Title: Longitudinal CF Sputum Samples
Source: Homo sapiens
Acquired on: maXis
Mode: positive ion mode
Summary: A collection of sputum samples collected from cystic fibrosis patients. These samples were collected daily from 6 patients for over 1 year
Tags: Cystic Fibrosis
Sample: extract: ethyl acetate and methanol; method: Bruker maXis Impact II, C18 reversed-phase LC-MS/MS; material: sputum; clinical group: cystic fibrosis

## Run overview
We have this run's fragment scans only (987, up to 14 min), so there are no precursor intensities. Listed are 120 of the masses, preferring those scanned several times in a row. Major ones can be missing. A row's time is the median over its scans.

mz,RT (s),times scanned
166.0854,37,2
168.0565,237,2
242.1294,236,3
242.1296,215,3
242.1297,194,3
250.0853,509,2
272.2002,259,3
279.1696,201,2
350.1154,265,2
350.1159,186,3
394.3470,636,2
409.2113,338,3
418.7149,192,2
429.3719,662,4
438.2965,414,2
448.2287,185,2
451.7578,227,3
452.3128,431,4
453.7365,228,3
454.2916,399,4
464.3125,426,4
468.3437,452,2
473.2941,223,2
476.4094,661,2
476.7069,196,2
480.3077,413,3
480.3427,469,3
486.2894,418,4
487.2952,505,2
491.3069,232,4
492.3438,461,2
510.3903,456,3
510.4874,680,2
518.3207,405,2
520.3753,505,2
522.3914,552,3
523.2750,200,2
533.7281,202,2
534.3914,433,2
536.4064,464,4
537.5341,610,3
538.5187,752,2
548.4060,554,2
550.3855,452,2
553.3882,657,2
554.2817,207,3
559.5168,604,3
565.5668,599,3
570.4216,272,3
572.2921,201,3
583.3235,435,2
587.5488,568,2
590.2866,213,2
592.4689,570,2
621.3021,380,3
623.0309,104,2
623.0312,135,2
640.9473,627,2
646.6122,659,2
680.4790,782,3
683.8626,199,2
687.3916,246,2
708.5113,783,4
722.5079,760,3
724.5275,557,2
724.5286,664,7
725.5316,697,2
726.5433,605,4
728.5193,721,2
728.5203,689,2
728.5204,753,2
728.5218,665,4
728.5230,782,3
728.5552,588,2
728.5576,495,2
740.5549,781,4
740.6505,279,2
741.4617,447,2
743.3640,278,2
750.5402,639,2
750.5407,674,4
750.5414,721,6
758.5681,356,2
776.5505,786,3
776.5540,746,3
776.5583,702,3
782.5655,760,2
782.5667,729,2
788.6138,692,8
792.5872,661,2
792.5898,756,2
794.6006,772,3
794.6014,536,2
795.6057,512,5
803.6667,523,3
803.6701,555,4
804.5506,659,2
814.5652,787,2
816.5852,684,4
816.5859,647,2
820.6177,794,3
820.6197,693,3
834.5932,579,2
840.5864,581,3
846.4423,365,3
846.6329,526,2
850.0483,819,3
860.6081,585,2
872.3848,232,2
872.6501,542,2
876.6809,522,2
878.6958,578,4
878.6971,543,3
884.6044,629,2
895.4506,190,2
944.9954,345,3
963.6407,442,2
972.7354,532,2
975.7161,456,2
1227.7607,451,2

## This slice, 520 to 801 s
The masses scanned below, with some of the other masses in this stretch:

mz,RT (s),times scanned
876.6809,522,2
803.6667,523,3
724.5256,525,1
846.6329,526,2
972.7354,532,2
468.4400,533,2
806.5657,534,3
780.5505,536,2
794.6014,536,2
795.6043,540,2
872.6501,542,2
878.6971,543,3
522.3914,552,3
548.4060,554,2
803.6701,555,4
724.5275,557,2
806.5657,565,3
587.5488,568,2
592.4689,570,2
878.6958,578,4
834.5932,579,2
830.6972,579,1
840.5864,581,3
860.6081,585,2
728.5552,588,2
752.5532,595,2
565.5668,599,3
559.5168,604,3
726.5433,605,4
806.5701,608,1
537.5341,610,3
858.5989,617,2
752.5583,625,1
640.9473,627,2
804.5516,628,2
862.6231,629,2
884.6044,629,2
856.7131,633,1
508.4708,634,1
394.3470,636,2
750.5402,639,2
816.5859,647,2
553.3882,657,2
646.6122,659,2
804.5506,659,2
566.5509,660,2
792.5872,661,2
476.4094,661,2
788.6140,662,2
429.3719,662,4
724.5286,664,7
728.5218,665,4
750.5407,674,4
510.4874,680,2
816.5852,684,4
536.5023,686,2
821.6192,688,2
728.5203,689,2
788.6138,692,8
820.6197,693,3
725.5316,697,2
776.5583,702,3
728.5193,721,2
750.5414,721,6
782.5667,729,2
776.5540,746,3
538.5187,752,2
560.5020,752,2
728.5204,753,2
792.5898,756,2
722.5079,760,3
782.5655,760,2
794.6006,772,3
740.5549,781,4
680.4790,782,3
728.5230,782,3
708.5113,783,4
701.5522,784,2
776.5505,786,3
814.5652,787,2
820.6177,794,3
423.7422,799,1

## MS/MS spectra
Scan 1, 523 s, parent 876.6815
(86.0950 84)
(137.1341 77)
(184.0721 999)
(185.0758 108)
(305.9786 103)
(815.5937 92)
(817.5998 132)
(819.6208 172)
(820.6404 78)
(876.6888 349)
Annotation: Likely the lipid PC O-44:6 (C52H94NO7P, [M+H]+).
Assigned peaks:
- 86.0950 C5H12N+
- 819.6208 C49H88O7P+ loss of C3H7N
- 876.6888 C52H95NO7P+ precursor

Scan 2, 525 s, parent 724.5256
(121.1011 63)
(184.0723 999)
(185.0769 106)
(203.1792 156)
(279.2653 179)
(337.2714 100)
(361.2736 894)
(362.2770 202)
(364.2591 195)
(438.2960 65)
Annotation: The ion is C41H75NO7P+.
Assigned peaks:
- 121.1011 C9H13+
- 203.1792 C15H23+
- 279.2653 C19H35O+
- 337.2714 C21H37O3+
- 364.2591 C18H39NO4P+
- 438.2960 C21H45NO6P+

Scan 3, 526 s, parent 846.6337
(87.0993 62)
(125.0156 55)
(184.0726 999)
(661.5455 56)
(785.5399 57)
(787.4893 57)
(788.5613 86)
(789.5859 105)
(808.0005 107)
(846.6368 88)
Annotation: ether phosphatidylcholine; PC O-42:7; C50H88NO7P; [M+H]+.

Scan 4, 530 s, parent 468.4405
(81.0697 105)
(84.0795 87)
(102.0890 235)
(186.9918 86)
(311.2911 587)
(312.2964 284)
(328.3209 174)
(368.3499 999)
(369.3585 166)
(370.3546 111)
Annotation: Tentatively CCCCCCCCCCCCCCCCCC(=O)OCCN1C(C)(C)CC(O)CC1(C)C or a related isomer (C29H57NO3, [M+H]+). A better scan would help confirm this.
Assigned peaks:
- 81.0697 C6H9+
- 84.0795 C5H10N+
- 311.2911 C20H39O2+ loss of C9H19NO
- 368.3499 C23H46NO2+ loss of C6H12O

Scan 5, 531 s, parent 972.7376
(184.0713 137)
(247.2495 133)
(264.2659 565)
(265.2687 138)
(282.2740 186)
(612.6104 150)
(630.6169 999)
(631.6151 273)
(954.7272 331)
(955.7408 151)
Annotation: A weak lead: PC 50:7, C58H102NO8P, [M+H]+.
Assigned peaks:
- 264.2659 C18H34N+
- 630.6169 C42H80NO2+
- 631.6151 C46H79+
- 954.7272 C58H101NO7P+ loss of H2O

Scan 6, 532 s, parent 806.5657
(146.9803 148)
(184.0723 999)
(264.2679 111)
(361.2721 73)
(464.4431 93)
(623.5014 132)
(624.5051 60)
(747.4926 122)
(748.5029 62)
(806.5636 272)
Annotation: Ion C46H81NO8P+, likely [M+H]+ of C46H80NO8P; structure open.
Assigned peaks:
- 264.2679 C18H34N+
- 361.2721 C23H37O3+
- 464.4431 C30H58NO2+
- 623.5014 C41H67O4+ loss of C5H14NO4P
- 747.4926 C43H72O8P+ loss of C3H9N
- 806.5636 C46H81NO8P+ precursor

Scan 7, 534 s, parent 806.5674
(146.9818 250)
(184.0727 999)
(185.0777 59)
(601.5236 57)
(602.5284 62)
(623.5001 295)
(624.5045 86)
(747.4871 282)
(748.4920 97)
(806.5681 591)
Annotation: Ion C46H81NO8P+, likely [M+H]+ of C46H80NO8P; structure open.
Assigned peaks:
- 602.5284 C42H68NO+
- 806.5681 C46H81NO8P+ precursor

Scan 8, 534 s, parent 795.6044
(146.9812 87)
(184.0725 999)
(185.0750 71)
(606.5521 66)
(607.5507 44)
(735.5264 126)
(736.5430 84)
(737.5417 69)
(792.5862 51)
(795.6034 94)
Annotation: A weak lead: PC O-38:5, C46H84NO7P, [M+H]+. The selected precursor is its M+1 isotope peak.

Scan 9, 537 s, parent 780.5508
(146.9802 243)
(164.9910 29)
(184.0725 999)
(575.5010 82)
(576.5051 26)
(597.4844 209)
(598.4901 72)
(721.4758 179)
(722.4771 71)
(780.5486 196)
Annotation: Ion formula probably C42H80NNaO8P+.
Assigned peaks:
- 146.9802 C2H5NaO4P+
- 575.5010 C37H67O4+
- 721.4758 C39H71NaO8P+ loss of C3H9N
- 780.5486 C42H80NNaO8P+ precursor

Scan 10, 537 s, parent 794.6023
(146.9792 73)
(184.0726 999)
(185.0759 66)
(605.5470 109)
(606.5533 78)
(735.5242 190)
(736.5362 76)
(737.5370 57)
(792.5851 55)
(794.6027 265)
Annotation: A weak lead: PC O-38:5, C46H84NO7P, [M+H]+. A better scan would help confirm this.
Assigned peaks:
- 605.5470 C39H73O4+ loss of C7H12NO3P
- 606.5533 C35H77NO4P+ loss of C11H8O3
- 735.5242 C43H76O7P+ loss of C3H9N
- 794.6027 C46H85NO7P+ precursor

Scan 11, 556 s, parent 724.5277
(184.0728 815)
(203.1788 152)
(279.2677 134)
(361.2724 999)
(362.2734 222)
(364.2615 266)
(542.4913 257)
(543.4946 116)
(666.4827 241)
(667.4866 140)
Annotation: The ion is C41H75NO7P+.
Assigned peaks:
- 203.1788 C15H23+
- 279.2677 C19H35O+
- 361.2724 C23H37O3+
- 364.2615 C25H34NO+
- 542.4913 C36H64NO2+ loss of C5H11O5P
- 666.4827 C38H69NO6P+ loss of C3H6O
- 667.4866 C38H70NO6P+•

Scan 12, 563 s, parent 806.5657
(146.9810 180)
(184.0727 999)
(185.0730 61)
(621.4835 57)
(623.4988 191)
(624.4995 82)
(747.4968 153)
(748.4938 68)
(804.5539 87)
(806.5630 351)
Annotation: Ion C46H81NO8P+, likely [M+H]+ of C46H80NO8P; structure open.

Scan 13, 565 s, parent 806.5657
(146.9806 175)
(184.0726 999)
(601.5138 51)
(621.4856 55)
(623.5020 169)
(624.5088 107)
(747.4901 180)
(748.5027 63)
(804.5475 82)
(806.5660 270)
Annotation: Ion C46H81NO8P+, likely [M+H]+ of C46H80NO8P; structure open.
Assigned peaks:
- 601.5138 C39H69O4+
- 621.4856 C41H65O4+
- 747.4901 C43H72O8P+ loss of C3H9N
- 806.5660 C46H81NO8P+ precursor

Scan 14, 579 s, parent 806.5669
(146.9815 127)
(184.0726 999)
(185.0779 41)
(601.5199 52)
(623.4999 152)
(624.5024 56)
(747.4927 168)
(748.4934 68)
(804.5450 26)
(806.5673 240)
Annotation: Ion C46H81NO8P+, likely [M+H]+ of C46H80NO8P; structure open. Likely class: Glycerophospholipids.
Assigned peaks:
- 747.4927 C43H72O8P+ loss of C3H9N
- 806.5673 C46H81NO8P+ precursor

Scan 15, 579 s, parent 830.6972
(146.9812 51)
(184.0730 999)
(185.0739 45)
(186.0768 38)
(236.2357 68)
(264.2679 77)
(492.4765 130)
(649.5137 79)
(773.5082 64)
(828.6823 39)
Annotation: Likely the lipid PC O-40:1 (C48H96NO7P, [M+H]+).
Assigned peaks:
- 236.2357 C16H30N+
- 264.2679 C18H34N+
- 492.4765 C32H62NO2+
- 649.5137 C36H74O7P+ loss of C12H23N

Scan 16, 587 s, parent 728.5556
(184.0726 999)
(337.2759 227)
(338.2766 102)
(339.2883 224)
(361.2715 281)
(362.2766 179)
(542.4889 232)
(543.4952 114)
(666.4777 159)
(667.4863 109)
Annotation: Ion C41H79NO7P+, likely [M+H]+ of C41H78NO7P; structure open.
Assigned peaks:
- 337.2759 C24H35N+•
- 339.2883 C21H39O3+
- 361.2715 C23H37O3+
- 542.4889 C36H64NO2+
- 667.4863 C38H70NO6P+•

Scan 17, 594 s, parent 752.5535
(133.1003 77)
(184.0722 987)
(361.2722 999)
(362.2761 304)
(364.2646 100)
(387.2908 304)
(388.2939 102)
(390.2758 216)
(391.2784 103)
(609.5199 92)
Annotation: The ion is C43H79NO7P+.
Assigned peaks:
- 133.1003 C10H13+
- 361.2722 C23H37O3+
- 387.2908 C28H37N+•

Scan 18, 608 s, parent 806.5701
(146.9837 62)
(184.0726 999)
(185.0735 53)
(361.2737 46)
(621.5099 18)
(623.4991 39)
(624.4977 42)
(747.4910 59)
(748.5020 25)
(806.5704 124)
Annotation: Ion C46H81NO8P+, likely [M+H]+ of C46H80NO8P; structure open.
Assigned peaks:
- 146.9837 C4H4O4P+
- 624.4977 C40H66NO4+ loss of C6H15O4P
- 747.4910 C43H72O8P+ loss of C3H9N
- 806.5704 C46H81NO8P+ precursor

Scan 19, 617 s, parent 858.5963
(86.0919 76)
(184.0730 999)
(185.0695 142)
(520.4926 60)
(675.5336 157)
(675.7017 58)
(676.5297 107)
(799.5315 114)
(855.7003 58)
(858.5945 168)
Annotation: Lipid: PC 42:8 (C50H84NO8P, [M+H]+).

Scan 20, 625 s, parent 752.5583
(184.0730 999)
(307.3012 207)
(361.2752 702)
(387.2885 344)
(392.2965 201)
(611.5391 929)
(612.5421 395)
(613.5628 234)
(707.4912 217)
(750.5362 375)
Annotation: The ion is C43H79NO7P+.
Assigned peaks:
- 361.2752 C26H35N+•
- 387.2885 C25H39O3+
- 611.5391 C41H71O3+ loss of C2H8NO4P

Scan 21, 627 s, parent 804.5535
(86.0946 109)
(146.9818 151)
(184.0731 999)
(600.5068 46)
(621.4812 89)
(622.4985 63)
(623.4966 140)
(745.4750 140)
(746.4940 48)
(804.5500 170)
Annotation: Ion C46H79NO8P+, likely [M+H]+ of C46H78NO8P; structure open. Likely class: Glycerophospholipids.
Assigned peaks:
- 600.5068 C35H71NO4P+
- 745.4750 C43H70O8P+ loss of C3H9N
- 804.5500 C46H79NO8P+ precursor

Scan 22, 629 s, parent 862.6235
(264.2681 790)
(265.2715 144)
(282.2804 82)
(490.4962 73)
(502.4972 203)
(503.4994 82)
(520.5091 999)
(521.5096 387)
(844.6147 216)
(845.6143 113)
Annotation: Lipid Hex2Cer 18:1;O2/16:0 (C46H87NO13, [M+H]+), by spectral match.
Assigned peaks:
- 264.2681 C18H34N+
- 490.4962 C33H64NO+
- 502.4972 C34H64NO+
- 845.6143 C46H87NO12+•

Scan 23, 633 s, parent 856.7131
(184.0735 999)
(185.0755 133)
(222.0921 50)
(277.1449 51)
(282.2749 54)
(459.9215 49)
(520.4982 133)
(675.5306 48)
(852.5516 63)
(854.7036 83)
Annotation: Lipid: PC O-42:2 (C50H98NO7P, [M+H]+). Sum composition; the individual chains are not resolved.
Assigned peaks:
- 675.5306 C38H76O7P+ loss of C12H23N

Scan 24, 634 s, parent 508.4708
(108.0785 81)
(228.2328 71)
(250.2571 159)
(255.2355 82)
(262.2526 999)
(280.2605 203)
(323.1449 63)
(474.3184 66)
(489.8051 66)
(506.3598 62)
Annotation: A weak lead: Cer 32:2;O2, C32H61NO3, [M+H]+. A better scan would help confirm this.
Assigned peaks:
- 262.2526 C18H32N+
- 280.2605 C18H34NO+

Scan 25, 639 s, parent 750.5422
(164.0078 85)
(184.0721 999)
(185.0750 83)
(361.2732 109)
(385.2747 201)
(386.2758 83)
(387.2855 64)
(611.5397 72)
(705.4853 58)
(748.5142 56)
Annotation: The ion is C43H77NO7P+.
Assigned peaks:
- 361.2732 C23H37O3+
- 385.2747 C28H35N+•
- 387.2855 C25H39O3+

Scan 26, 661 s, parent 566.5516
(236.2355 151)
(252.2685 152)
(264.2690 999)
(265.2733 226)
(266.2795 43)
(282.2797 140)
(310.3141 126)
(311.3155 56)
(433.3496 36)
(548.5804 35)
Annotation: [M+H]+ of Cer 18:1;O2/18:0, C36H71NO3 (rule-based lipid annotation). Double-bond positions are not determined.
Assigned peaks:
- 236.2355 C16H30N+

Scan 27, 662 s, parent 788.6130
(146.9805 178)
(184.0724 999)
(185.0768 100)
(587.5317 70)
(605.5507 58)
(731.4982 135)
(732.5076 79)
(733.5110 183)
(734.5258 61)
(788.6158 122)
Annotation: Ion C44H87NO8P+, likely [M+H]+ of C44H86NO8P; structure open. Likely class: Glycerophospholipids.

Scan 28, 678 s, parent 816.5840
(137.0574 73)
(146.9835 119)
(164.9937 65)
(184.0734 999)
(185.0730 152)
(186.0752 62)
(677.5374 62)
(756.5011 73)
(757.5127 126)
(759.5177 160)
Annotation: Ion formula probably C48H83NO7P+. A better scan would help confirm this.

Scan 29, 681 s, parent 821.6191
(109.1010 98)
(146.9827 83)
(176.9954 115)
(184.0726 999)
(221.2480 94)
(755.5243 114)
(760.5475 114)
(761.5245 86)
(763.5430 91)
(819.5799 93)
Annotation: A weak lead: PC O-40:6, C48H86NO7P, [M+H]+. The selected precursor is its M+1 isotope peak.

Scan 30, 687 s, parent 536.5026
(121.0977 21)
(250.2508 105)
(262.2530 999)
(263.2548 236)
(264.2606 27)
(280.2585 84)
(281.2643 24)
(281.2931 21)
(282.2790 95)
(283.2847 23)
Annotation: The ion is C34H66NO3+. A better scan would help confirm this.

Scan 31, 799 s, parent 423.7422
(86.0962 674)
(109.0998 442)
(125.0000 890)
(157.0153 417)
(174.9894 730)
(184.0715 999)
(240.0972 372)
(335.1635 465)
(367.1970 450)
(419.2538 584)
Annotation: Small ions: 109.0998 C8H13+, 86.0962 C5H12N+. Formula: undetermined. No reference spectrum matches.

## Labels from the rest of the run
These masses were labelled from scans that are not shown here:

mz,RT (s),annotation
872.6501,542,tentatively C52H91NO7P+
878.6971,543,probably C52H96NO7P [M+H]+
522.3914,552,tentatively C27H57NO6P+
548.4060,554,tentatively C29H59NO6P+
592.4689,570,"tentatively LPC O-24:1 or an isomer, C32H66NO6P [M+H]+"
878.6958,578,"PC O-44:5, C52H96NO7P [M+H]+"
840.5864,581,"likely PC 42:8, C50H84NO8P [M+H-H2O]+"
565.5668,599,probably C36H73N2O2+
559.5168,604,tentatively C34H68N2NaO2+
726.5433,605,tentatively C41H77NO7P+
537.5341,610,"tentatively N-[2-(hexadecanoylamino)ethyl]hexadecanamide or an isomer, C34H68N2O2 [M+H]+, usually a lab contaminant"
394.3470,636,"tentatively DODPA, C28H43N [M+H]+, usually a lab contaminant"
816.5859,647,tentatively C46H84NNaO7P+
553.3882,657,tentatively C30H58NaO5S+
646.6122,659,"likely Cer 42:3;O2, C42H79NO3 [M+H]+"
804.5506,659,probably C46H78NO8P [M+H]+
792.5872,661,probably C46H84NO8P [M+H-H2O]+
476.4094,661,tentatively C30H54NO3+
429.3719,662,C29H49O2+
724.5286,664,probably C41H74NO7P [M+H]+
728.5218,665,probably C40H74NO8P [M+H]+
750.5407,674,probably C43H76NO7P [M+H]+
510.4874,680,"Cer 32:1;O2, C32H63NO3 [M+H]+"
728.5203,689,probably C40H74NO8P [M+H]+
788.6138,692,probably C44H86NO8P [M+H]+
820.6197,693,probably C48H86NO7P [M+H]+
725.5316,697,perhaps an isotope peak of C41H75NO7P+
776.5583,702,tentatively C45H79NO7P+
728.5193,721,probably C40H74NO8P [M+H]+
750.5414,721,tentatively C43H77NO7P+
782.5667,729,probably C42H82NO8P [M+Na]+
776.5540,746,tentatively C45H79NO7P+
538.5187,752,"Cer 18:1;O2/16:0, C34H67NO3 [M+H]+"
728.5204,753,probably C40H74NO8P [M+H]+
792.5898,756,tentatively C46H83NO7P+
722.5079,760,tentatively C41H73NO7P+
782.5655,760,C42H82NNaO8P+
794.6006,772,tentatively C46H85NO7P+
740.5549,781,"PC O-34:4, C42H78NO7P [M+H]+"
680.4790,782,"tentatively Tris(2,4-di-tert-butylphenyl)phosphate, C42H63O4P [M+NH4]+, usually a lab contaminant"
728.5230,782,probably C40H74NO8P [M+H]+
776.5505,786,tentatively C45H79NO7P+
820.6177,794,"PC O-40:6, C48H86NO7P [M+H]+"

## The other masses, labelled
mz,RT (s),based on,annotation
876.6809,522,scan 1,"likely PC O-44:6, C52H94NO7P [M+H]+"
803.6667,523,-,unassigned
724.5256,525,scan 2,C41H75NO7P+
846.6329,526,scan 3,"PC O-42:7, C50H88NO7P [M+H]+"
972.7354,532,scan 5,"tentatively PC 50:7, C58H102NO8P [M+H]+"
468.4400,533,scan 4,"tentatively CCCCCCCCCCCCCCCCCC(=O)OCCN1C(C)(C)CC(O)CC1(C)C or an isomer, C29H57NO3 [M+H]+, usually a lab contaminant"
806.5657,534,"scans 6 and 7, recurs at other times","probably C46H80NO8P [M+H]+ (perhaps background, or a peak's tail)"
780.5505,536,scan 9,tentatively C42H80NNaO8P+
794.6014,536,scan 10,"tentatively PC O-38:5, C46H84NO7P [M+H]+"
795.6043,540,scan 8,perhaps an isotope peak of C46H85NO7P+
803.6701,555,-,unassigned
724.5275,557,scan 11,C41H75NO7P+
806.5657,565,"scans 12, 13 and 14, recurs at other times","probably C46H80NO8P [M+H]+ (perhaps background, or a peak's tail)"
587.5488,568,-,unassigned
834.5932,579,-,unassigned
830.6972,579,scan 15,"likely PC O-40:1, C48H96NO7P [M+H]+"
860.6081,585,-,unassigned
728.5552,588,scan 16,probably C41H78NO7P [M+H]+
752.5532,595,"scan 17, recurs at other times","C43H79NO7P+ (perhaps background, or a peak's tail)"
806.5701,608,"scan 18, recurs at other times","probably C46H80NO8P [M+H]+ (perhaps background, or a peak's tail)"
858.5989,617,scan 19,"PC 42:8, C50H84NO8P [M+H]+"
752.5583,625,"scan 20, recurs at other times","C43H79NO7P+ (perhaps background, or a peak's tail)"
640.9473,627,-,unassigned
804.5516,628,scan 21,probably C46H78NO8P [M+H]+
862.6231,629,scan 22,"putatively Hex2Cer 18:1;O2/16:0, C46H87NO13 [M+H]+"
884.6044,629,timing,probably [M+Na]+ of the molecule that gives 862.6231 (putatively Hex2Cer 18:1;O2/16:0)
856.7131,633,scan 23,"PC O-42:2, C50H98NO7P [M+H]+"
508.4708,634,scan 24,"tentatively Cer 32:2;O2, C32H61NO3 [M+H]+"
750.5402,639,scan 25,C43H77NO7P+
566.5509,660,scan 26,"Cer 18:1;O2/18:0, C36H71NO3 [M+H]+"
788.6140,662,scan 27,probably C44H86NO8P [M+H]+
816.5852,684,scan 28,tentatively C48H83NO7P+
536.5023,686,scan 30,probably C34H66NO3+
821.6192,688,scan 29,perhaps an isotope peak of C48H87NO7P+
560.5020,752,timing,probably [M+Na]+ of the molecule that gives 538.5187 (Cer 18:1;O2/16:0)
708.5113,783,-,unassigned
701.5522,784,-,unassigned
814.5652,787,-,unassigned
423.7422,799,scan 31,unassigned

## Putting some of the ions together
- At 629 s, 2 masses probably come from one molecule, putatively Hex2Cer 18:1;O2/16:0 (C46H87NO13): 862.6231 [M+H]+ and 884.6044 [M+Na]+.
- At 752 s, 2 masses probably come from one molecule, Cer 18:1;O2/16:0 (C34H67NO3): 538.5187 [M+H]+ and 560.5020 [M+Na]+.